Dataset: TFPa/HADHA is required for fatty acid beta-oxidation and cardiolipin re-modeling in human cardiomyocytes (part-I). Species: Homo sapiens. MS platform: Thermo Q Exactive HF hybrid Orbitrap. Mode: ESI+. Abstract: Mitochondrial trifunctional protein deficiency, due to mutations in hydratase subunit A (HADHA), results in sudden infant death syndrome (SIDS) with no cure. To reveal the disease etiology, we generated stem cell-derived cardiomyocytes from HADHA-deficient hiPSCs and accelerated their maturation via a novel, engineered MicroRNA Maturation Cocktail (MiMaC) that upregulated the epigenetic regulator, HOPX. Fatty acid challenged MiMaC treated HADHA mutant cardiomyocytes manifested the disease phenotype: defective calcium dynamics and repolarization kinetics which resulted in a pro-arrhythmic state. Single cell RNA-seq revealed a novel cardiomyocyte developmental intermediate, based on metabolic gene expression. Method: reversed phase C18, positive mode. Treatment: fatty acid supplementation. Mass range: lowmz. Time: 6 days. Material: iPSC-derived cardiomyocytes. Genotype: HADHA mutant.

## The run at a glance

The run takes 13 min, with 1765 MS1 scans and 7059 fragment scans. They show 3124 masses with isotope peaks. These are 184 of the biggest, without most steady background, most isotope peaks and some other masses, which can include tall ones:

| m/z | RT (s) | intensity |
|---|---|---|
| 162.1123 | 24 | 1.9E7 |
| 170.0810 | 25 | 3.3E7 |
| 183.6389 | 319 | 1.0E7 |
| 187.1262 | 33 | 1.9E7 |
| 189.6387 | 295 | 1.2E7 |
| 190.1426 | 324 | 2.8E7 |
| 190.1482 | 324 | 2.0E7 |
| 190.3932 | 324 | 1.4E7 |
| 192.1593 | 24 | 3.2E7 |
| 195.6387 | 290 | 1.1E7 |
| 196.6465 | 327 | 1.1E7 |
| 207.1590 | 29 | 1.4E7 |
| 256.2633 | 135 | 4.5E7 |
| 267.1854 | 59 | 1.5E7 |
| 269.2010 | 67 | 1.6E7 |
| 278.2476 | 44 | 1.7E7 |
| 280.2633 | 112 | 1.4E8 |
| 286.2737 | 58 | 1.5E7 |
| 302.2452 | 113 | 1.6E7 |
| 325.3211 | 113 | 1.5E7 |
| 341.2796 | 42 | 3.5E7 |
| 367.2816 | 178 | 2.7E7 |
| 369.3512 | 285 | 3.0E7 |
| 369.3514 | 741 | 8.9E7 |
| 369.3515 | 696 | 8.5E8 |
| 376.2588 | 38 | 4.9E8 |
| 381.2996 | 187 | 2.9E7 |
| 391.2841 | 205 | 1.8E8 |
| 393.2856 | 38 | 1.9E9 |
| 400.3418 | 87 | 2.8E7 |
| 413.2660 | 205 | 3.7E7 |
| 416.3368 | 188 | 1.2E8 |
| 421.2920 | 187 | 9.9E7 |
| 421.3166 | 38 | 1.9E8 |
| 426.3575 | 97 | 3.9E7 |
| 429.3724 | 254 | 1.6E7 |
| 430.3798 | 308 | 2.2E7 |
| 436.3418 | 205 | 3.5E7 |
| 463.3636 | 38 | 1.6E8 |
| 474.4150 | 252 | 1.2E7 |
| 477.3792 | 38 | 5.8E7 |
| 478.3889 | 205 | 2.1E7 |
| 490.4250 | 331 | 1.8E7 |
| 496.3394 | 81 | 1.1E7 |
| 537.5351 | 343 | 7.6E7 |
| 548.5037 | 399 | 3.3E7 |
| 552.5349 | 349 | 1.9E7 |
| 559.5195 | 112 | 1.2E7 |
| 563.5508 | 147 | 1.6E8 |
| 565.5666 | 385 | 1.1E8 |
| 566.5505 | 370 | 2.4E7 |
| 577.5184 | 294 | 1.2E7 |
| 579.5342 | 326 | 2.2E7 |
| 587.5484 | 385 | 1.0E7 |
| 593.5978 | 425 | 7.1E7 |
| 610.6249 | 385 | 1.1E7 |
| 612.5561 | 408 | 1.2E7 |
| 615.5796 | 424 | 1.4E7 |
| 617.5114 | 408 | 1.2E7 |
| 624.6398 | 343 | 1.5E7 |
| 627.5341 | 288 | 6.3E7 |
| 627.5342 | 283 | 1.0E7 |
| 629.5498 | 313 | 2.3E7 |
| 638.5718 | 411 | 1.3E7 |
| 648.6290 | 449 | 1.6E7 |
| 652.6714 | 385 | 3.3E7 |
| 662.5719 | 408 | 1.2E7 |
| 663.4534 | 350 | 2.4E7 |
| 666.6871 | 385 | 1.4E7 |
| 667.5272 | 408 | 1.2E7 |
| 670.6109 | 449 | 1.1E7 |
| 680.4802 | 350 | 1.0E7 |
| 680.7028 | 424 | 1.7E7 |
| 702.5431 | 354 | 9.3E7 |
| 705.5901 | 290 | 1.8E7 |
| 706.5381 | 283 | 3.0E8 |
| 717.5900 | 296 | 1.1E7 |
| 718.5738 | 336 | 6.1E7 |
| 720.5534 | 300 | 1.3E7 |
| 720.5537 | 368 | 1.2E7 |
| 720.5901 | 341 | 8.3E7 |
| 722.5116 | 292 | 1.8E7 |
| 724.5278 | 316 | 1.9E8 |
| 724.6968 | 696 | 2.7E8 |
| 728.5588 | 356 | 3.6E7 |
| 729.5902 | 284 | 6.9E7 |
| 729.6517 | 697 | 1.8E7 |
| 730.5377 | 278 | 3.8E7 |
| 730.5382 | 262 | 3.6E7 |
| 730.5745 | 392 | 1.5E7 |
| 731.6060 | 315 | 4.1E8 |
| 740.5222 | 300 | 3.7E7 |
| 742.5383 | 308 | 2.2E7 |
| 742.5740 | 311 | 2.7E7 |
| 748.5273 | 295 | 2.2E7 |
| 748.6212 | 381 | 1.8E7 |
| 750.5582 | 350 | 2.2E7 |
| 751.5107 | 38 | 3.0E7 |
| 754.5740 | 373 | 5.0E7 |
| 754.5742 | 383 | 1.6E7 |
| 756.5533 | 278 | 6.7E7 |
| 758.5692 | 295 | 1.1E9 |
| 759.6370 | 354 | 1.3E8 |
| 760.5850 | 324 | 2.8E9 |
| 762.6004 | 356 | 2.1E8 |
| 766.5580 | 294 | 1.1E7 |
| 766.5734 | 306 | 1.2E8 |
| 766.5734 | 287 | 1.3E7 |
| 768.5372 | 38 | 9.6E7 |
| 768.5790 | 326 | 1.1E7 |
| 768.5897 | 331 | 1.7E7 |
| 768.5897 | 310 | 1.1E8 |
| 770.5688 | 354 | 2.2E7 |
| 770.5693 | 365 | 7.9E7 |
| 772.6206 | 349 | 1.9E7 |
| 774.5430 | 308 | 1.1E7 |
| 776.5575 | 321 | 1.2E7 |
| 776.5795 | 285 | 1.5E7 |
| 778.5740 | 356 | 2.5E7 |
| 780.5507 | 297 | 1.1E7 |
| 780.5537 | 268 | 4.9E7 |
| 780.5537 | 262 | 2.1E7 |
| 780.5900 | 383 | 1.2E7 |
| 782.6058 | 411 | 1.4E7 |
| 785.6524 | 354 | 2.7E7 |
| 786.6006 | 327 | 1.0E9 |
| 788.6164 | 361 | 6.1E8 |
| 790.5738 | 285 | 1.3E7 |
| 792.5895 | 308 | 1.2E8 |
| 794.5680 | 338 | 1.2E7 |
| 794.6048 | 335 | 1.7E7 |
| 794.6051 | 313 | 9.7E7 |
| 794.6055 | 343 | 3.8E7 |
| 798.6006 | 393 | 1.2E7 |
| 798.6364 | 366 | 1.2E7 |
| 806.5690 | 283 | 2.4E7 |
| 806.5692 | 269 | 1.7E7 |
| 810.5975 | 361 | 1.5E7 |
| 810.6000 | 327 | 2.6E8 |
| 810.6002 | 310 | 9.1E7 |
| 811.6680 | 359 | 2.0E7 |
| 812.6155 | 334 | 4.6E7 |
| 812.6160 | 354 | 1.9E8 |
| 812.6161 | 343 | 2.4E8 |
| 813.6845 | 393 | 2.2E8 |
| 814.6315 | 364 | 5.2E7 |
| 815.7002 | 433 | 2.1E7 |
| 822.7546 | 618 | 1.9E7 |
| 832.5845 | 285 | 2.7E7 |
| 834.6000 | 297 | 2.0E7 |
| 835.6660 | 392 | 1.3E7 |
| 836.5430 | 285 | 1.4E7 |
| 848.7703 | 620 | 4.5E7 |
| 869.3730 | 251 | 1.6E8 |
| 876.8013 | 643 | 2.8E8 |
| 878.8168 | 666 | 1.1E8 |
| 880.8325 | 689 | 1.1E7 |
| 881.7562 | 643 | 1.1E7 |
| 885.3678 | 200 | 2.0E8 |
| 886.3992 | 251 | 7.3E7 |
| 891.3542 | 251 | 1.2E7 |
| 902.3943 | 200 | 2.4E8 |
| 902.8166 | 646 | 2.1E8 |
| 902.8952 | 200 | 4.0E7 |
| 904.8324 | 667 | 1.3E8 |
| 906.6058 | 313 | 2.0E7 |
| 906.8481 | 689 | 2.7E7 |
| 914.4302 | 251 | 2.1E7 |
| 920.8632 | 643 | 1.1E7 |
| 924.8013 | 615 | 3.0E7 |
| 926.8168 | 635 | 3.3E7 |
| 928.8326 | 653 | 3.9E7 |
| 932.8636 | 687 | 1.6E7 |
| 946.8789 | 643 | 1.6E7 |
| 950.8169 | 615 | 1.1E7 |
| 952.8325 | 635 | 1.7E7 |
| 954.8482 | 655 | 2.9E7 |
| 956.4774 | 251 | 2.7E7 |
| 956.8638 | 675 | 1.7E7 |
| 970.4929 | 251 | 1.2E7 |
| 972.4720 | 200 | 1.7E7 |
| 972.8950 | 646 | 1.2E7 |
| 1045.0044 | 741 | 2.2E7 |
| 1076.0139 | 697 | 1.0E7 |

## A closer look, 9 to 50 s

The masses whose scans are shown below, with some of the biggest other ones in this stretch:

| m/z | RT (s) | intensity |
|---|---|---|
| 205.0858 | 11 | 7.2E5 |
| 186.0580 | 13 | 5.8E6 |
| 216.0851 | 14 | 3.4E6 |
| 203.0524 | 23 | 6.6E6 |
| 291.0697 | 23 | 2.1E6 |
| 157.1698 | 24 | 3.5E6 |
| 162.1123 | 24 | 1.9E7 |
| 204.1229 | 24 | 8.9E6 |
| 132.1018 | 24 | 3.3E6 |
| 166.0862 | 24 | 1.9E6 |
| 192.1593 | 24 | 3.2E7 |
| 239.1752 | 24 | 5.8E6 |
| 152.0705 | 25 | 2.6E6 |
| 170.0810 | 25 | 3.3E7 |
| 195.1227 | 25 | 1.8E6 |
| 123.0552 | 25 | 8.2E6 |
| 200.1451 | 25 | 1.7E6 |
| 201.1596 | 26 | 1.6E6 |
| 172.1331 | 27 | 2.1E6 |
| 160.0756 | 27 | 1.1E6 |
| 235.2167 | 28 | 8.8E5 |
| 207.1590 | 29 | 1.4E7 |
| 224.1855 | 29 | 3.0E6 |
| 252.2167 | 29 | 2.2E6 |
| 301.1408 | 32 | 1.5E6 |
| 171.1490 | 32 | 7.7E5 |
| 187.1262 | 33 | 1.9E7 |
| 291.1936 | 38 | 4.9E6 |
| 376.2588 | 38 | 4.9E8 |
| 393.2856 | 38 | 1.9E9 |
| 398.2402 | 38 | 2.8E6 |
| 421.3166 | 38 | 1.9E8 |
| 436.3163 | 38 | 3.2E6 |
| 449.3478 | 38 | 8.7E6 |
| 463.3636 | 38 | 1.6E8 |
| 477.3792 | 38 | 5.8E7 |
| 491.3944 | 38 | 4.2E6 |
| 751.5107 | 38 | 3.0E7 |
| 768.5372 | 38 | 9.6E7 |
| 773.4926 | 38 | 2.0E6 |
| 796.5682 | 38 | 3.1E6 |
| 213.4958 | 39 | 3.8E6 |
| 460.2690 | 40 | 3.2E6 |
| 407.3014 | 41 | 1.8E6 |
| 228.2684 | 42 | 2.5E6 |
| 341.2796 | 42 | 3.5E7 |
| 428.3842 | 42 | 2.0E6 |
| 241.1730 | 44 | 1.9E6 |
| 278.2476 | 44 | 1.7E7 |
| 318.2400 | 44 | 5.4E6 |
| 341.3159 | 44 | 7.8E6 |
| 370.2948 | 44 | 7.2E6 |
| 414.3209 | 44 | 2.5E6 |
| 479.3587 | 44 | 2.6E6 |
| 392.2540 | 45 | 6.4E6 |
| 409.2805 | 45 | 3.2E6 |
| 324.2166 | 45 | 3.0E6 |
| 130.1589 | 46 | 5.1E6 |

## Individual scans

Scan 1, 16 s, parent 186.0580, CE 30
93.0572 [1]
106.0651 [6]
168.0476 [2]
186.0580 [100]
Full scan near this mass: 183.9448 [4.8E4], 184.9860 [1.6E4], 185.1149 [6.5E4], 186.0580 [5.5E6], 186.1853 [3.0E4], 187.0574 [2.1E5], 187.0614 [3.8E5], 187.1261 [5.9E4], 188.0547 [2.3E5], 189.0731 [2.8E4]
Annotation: Tentative composition C8H12NO2S+. The call may need more than this one scan.
Fragment ions: m/z 186.0580 C8H12NO2S+ precursor | m/z 168.0476 C8H10NOS+ (H2O lost) | m/z 106.0651 C7H8N+ (CH4O2S lost) | m/z 93.0572 C6H7N+•

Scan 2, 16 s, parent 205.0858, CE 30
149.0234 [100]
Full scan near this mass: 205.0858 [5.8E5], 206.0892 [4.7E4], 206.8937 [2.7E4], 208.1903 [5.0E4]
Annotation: Ion formula C12H13O3+; adduct and structure open.
Fragment ions: m/z 149.0234 C8H5O3+ (C4H8 lost)

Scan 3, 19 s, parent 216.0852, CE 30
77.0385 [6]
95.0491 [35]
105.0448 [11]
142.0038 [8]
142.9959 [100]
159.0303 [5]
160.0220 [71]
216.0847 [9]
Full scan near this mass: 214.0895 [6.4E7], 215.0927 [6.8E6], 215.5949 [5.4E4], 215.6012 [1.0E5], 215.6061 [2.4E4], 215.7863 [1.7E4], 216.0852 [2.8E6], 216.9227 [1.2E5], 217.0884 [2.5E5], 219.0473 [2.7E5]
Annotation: Mass differences fit C4H8 to 160.0220. Low-mass fragments fit 105.0448 C6H5N2+, 95.0491 C6H7O+, 77.0385 C6H5+. Formula: undetermined. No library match.

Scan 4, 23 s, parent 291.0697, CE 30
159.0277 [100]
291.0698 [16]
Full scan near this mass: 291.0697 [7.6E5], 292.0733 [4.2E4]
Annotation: Tentative composition C10H12N4NaO5+.
Fragment ions: m/z 291.0698 C10H12N4NaO5+ precursor | m/z 159.0277 C5H4N4NaO+
Possible structures for C10H12N4O5 [M+Na]+ (probability): 0.38 Inosine, O=c1nc[nH]c2c1ncn2C1OC(CO)C(O)C1O | 0.62 not listed

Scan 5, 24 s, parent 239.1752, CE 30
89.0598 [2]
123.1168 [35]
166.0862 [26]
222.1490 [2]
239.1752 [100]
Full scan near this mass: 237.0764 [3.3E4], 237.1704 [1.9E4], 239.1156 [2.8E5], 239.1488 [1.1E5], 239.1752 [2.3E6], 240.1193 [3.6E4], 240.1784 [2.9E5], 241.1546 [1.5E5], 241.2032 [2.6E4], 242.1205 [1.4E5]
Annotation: [M+H]+ of C13H22N2O2; best candidate, uncertain: 1-(2,2,6,6-tetramethylpiperidin-4-yl)pyrrolidine-2,5-dione, CC1(C)CC(N2C(=O)CCC2=O)CC(C)(C)N1.
Fragment ions: m/z 239.1752 C13H23N2O2+ precursor | m/z 222.1490 C13H20NO2+ (NH3 lost) | m/z 166.0862 C9H12NO2+ (C4H11N lost) | m/z 123.1168 C9H15+
Possible structures for C13H22N2O2 [M+H]+ (probability): 0.54 1-(2,2,6,6-tetramethylpiperidin-4-yl)pyrrolidine-2,5-dione, CC1(C)CC(N2C(=O)CCC2=O)CC(C)(C)N1 | 0.46 not listed

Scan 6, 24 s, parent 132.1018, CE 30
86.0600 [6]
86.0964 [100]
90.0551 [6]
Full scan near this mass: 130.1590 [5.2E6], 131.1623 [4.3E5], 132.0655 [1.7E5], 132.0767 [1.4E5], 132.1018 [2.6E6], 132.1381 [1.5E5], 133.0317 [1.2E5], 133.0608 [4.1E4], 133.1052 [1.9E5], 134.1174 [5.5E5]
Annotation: Tentatively Leucine, CC(C)CC(N)C(=O)O or a related isomer (C6H13NO2, [M+H]+). Likely class: Carboxylic acids and derivatives.
Fragment ions: m/z 90.0551 C3H8NO2+ (C3H6 lost) | m/z 86.0964 C5H12N+ (CH2O2 lost) | m/z 86.0600 C4H8NO+ (C2H6O lost)

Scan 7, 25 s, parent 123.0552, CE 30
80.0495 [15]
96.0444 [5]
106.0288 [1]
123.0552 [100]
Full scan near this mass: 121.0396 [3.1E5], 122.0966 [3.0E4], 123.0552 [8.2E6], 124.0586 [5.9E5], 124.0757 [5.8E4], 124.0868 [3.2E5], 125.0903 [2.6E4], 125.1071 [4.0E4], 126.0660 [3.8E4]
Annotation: [M+H]+ of C6H6N2O, probably Nicotinamide, NC(=O)c1cccnc1.
Fragment ions: m/z 123.0552 C6H7N2O+ precursor | m/z 106.0288 C6H4NO+ (NH3 lost) | m/z 96.0444 C5H6NO+ (HCN lost) | m/z 80.0495 C5H6N+ (HNCO lost)
Possible structures for C6H6N2O [M+H]+ (probability): 0.88 Nicotinamide, NC(=O)c1cccnc1 | 0.12 not listed

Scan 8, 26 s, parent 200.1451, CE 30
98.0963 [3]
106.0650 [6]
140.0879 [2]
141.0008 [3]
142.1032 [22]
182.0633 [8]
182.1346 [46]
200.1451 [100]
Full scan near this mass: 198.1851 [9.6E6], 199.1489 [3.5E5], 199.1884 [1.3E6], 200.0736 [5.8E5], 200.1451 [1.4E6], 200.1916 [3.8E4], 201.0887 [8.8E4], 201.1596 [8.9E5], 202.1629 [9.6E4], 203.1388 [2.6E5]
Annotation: Mass differences fit H2O to 182.1346. Low-mass fragments fit 106.0650 C7H8N+, 98.0963 C6H12N+. Formula: undetermined. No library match.

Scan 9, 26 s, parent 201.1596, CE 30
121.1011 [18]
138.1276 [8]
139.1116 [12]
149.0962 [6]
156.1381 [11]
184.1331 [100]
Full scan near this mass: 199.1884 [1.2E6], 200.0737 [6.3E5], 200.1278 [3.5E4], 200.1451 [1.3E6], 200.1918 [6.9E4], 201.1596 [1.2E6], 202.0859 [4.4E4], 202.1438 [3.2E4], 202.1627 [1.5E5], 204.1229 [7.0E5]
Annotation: [M+H]+ of C10H20N2O2; best candidate, uncertain: decanediamide, NC(=O)CCCCCCCCC(N)=O.
Fragment ions: m/z 184.1331 C10H18NO2+ (NH3 lost) | m/z 156.1381 C9H18NO+ (CH3NO lost) | m/z 139.1116 C9H15O+ (CH6N2O lost) | m/z 138.1276 C9H16N+ (CH5NO2 lost) | m/z 121.1011 C9H13+
Possible structures for C10H20N2O2 [M+H]+ (probability): 0.63 decanediamide, NC(=O)CCCCCCCCC(N)=O | 0.03 2-methylnonanediamide, CC(CCCCCCC(N)=O)C(N)=O | 0.34 not listed

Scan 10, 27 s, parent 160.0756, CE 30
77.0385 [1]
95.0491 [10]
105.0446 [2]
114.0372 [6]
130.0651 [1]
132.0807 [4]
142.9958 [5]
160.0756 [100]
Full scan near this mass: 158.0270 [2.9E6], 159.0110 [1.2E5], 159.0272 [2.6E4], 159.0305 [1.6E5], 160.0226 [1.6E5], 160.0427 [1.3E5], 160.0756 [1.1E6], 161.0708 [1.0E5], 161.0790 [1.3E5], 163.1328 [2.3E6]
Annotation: Tentative composition C10H10NO+.
Fragment ions: m/z 160.0756 C10H10NO+ precursor | m/z 132.0807 C9H10N+ (CO lost) | m/z 130.0651 C9H8N+ (CH2O lost) | m/z 95.0491 C6H7O+ (C4H3N lost) | m/z 77.0385 C6H5+ (C4H5NO lost)

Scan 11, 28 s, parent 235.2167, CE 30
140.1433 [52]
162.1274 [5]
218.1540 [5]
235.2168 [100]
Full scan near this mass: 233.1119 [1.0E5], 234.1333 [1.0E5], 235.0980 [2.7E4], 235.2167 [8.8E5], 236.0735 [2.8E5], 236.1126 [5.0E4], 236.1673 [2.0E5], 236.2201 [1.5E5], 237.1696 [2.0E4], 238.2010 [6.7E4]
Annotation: C15H27N2+; most likely C15H26N2 as [M+H]+. No structure assigned.
Fragment ions: m/z 235.2168 C15H27N2+ precursor | m/z 162.1274 C11H16N+ (C4H11N lost) | m/z 140.1433 C9H18N+ (C6H9N lost)
Possible structures for C15H26N2 [M+H]+ (probability): 0.11 4-(2,5-dimethylpyrrol-1-yl)-2,2,6,6-tetramethylpiperidine, Cc1ccc(C)n1C1CC(C)(C)NC(C)(C)C1 | 0.89 not listed

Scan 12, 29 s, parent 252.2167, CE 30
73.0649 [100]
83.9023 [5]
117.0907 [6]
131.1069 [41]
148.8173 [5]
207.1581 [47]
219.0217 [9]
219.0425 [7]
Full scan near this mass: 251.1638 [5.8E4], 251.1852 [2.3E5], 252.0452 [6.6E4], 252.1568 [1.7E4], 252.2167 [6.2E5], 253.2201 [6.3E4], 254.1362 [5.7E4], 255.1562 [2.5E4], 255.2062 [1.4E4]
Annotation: C12H30NO4+; most likely C12H26O4 as [M+NH4]+. No structure assigned. Likely class: Organooxygen compounds.
Fragment ions: m/z 207.1581 C10H23O4+ (C2H7N lost) | m/z 131.1069 C7H15O2+ | m/z 117.0907 C6H13O2+ | m/z 73.0649 C4H9O+
Possible structures for C12H26O4 [M+NH4]+ (probability): 0.35 2-[2-(2-ethoxypropoxy)propoxy]-1-methoxypropane, CCOC(C)COC(C)COC(C)COC | 0.24 1-ethoxy-2-[2-(2-methoxypropoxy)propoxy]propane, CCOCC(C)OCC(C)OCC(C)OC | 0.41 not listed

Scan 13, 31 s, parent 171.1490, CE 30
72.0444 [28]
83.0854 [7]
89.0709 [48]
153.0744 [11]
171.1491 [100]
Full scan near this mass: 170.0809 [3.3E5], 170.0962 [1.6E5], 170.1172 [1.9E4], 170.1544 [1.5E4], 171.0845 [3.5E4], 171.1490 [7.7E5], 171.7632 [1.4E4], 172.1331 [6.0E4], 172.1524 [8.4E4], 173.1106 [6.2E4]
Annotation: C9H19N2O+; most likely C9H18N2O as [M+H]+. No structure assigned.
Fragment ions: m/z 171.1491 C9H19N2O+ precursor | m/z 89.0709 C3H9N2O+ (C6H10 lost) | m/z 83.0854 C6H11+ (C3H8N2O lost) | m/z 72.0444 C3H6NO+ (C6H13N lost)
Possible structures for C9H18N2O [M+H]+ (probability): 0.26 3-Cyclohexyl-1,1-dimethylurea, CN(C)C(=O)NC1CCCCC1 | 0.74 not listed

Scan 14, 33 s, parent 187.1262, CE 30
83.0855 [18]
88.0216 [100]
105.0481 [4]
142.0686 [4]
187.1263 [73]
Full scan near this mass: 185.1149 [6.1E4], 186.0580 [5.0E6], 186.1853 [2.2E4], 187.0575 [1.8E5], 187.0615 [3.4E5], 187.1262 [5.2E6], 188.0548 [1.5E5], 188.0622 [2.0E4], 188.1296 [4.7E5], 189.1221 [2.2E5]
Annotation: [M+H]+ of C9H18N2S, probably 3-cyclohexyl-1,1-dimethylthiourea, CN(C)C(=S)NC1CCCCC1.
Fragment ions: m/z 187.1263 C9H19N2S+ precursor | m/z 142.0686 C7H12NS+ (C2H7N lost) | m/z 105.0481 C3H9N2S+ (C6H10 lost) | m/z 88.0216 C3H6NS+ (C6H13N lost) | m/z 83.0855 C6H11+
Possible structures for C9H18N2S [M+H]+ (probability): 0.76 3-cyclohexyl-1,1-dimethylthiourea, CN(C)C(=S)NC1CCCCC1 | 0.24 not listed

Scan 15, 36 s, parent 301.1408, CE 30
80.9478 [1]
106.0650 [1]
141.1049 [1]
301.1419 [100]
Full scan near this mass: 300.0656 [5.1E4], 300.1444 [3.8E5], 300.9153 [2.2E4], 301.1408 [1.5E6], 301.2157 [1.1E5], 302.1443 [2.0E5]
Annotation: Ion formula C16H22NaO4+; adduct and structure open. Another ion of the same compound would help confirm this.

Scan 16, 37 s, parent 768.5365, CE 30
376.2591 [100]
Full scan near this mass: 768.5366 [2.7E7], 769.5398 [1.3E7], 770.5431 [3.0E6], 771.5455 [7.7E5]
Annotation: [2M+NH4]+ of C21H33N3O3; best candidate, uncertain: CC(C)(C)C(=O)Nc1cc(NC(=O)C(C)(C)C)cc(NC(=O)C(C)(C)C)c1. Another ion of the same compound would help confirm this.
Fragment ions: m/z 376.2591 C21H34N3O3+

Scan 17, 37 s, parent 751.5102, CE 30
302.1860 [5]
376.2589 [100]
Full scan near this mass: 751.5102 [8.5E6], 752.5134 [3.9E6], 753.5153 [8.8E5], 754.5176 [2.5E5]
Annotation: Appears at about the same time as scan 16, and together they fit one molecule, C21H33N3O3, as [2M+NH4]+ there and [2M+H]+ here. The ion is then C42H67N6O6+.
Fragment ions: m/z 376.2589 C21H34N3O3+ | m/z 302.1860 C17H24N3O2+

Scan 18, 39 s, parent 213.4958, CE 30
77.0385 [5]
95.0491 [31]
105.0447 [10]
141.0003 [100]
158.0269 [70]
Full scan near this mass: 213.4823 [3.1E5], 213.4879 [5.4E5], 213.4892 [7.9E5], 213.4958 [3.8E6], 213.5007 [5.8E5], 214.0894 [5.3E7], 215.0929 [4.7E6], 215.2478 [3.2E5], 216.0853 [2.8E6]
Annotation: Formula: undetermined. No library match.

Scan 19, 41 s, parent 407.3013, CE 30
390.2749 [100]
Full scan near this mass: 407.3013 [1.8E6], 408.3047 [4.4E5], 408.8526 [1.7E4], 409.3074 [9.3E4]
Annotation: Tentative composition C22H39N4O3+.
Fragment ions: m/z 390.2749 C22H36N3O3+ (NH3 lost)

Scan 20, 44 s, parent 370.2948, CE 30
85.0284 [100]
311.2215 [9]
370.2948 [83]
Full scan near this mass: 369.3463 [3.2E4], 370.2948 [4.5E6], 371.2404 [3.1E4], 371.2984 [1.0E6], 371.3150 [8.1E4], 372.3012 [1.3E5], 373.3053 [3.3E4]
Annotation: C21H40NO4+; most likely C21H40NO4 as [M]+. No structure assigned. Likely class: Fatty Acyls.
Fragment ions: m/z 370.2948 C21H40NO4+ precursor | m/z 311.2215 C18H31O4+ (C3H9N lost) | m/z 85.0284 C4H5O2+

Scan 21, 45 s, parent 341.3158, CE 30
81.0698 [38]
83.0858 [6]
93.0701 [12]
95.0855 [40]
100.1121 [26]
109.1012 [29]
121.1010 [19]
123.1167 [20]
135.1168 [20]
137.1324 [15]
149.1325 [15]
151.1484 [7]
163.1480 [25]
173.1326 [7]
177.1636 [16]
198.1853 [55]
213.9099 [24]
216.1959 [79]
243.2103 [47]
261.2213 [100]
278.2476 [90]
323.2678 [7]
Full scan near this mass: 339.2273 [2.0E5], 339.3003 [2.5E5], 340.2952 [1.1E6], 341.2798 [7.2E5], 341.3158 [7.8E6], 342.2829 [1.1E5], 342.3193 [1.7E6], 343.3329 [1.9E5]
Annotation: Tentative composition C20H41N2O2+. The call may need more than this one scan.
Fragment ions: m/z 278.2476 C18H32NO+ | m/z 216.1959 C12H26NO2+ | m/z 198.1853 C12H24NO+ | m/z 177.1636 C13H21+ | m/z 173.1326 C13H17+ | m/z 163.1480 C12H19+ | m/z 151.1484 C11H19+ | m/z 149.1325 C11H17+ | m/z 137.1324 C10H17+ | m/z 135.1168 C10H15+ | m/z 123.1167 C9H15+ | m/z 121.1010 C9H13+ | m/z 109.1012 C8H13+ | m/z 100.1121 C6H14N+ | m/z 95.0855 C7H11+ | m/z 93.0701 C7H9+ | m/z 83.0858 C6H11+ | m/z 81.0698 C6H9+
Possible structures for C20H40N2O2 [M+H]+ (probability): 0.10 CCCCCCCCCCCCCCCC(=O)NCCCC(N)=O (in silico) | 0.90 not listed

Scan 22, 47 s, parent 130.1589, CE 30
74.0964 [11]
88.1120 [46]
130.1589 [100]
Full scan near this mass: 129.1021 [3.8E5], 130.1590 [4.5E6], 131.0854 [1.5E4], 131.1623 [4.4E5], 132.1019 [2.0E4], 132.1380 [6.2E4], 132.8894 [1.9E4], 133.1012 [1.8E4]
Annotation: Ion formula C8H20N+; adduct and structure open. Likely class: Organonitrogen compounds.
Fragment ions: m/z 130.1589 C8H20N+ precursor | m/z 88.1120 C5H14N+ (C3H6 lost) | m/z 74.0964 C4H12N+ (C4H8 lost)

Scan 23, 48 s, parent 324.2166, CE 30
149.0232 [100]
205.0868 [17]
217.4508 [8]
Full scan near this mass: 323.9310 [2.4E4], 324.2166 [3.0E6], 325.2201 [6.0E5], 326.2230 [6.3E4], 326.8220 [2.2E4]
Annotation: Tentative composition C18H30NO4+.
Fragment ions: m/z 149.0232 C8H5O3+

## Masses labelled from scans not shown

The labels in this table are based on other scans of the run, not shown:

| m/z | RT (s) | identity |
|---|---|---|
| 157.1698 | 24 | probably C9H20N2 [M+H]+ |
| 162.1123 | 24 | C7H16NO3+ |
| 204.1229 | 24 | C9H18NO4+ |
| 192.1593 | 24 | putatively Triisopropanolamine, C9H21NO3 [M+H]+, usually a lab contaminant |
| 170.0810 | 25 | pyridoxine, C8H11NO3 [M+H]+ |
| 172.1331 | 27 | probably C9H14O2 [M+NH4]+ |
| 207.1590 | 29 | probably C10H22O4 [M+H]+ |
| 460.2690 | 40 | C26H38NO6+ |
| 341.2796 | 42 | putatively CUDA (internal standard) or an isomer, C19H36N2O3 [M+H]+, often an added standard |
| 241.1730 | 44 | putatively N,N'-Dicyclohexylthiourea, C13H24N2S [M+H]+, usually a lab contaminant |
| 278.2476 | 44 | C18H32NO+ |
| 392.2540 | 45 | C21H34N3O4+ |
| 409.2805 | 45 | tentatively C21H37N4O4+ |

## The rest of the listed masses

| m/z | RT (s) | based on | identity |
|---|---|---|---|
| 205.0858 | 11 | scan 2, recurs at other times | C12H13O3+ (perhaps background, or a peak's tail) |
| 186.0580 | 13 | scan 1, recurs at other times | tentatively C8H12NO2S+ (perhaps background, or a peak's tail) |
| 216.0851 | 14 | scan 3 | unknown |
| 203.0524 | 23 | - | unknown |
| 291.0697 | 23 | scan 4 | tentatively C10H12N4NaO5+ |
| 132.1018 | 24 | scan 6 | tentatively Leucine or an isomer, C6H13NO2 [M+H]+ |
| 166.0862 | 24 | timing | probably an in-source fragment of the molecule that gives 239.1752 (C13H22N2O2), usually a lab contaminant |
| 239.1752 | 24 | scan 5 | tentatively 1-(2,2,6,6-tetramethylpiperidin-4-yl)pyrrolidine-2,5-dione, C13H22N2O2 [M+H]+, usually a lab contaminant |
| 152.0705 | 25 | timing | probably [M+H-H2O]+ of the molecule that gives 170.0810 (pyridoxine) |
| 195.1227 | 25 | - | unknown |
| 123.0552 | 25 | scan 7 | likely Nicotinamide, C6H6N2O [M+H]+ |
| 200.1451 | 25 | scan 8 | unknown |
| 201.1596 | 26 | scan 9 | tentatively decanediamide, C10H20N2O2 [M+H]+ |
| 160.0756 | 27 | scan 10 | tentatively C10H10NO+ |
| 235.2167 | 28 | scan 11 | probably C15H26N2 [M+H]+ |
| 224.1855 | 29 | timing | probably [M+NH4]+ of the molecule that gives 207.1590 (C10H22O4) |
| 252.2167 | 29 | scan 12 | probably C12H26O4 [M+NH4]+ |
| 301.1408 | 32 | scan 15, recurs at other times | probably C16H22NaO4+ (perhaps background, or a peak's tail) |
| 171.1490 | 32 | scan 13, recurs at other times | probably C9H18N2O [M+H]+ (perhaps background, or a peak's tail) |
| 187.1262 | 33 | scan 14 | likely 3-cyclohexyl-1,1-dimethylthiourea, C9H18N2S [M+H]+ |
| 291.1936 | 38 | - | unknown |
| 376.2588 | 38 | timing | probably [M+H]+ of the molecule that gives 768.5372 (C21H33N3O3), usually a lab contaminant |
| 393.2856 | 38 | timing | probably [M+NH4]+ of the molecule that gives 768.5372 (C21H33N3O3), usually a lab contaminant |
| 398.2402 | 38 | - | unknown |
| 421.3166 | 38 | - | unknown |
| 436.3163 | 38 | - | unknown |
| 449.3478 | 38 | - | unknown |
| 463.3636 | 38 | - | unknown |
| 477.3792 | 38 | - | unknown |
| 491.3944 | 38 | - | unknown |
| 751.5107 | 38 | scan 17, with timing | probably [2M+H]+ of the molecule that gives 768.5372 (C21H33N3O3), usually a lab contaminant |
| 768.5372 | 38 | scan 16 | tentatively CC(C)(C)C(=O)Nc1cc(NC(=O)C(C)(C)C)cc(NC(=O)C(C)(C)C)c1, C21H33N3O3 [2M+NH4]+, usually a lab contaminant |
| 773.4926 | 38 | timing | probably [2M+Na]+ of the molecule that gives 768.5372 (C21H33N3O3), usually a lab contaminant |
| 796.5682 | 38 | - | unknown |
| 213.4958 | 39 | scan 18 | unknown |
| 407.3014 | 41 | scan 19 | tentatively C22H39N4O3+ |
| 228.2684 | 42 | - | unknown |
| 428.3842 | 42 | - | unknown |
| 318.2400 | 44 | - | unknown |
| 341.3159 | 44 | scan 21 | tentatively C20H41N2O2+ |
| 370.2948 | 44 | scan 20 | probably C21H40NO4 [M]+ |
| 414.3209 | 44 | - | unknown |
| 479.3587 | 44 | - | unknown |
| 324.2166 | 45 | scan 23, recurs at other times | tentatively C18H30NO4+ (perhaps background, or a peak's tail) |
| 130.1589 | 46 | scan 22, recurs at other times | C8H20N+ (perhaps background, or a peak's tail) |

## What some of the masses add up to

- At 24 s, 2 masses probably come from one molecule, tentatively 1-(2,2,6,6-tetramethylpiperidin-4-yl)pyrrolidine-2,5-dione (C13H22N2O2), usually a lab contaminant: 239.1752 [M+H]+ and 166.0862 fragment.
- At 25 s, 2 masses probably come from one molecule, pyridoxine (C8H11NO3): 170.0810 [M+H]+ and 152.0705 [M+H-H2O]+.
- At 29 s, 2 masses probably come from one molecule, C10H22O4: 207.1590 [M+H]+ and 224.1855 [M+NH4]+.
- At 38 s, 5 masses probably come from one molecule, tentatively CC(C)(C)C(=O)Nc1cc(NC(=O)C(C)(C)C)cc(NC(=O)C(C)(C)C)c1 (C21H33N3O3), usually a lab contaminant: 768.5372 [2M+NH4]+, 376.2588 [M+H]+, 393.2856 [M+NH4]+, 751.5107 [2M+H]+ and 773.4926 [2M+Na]+.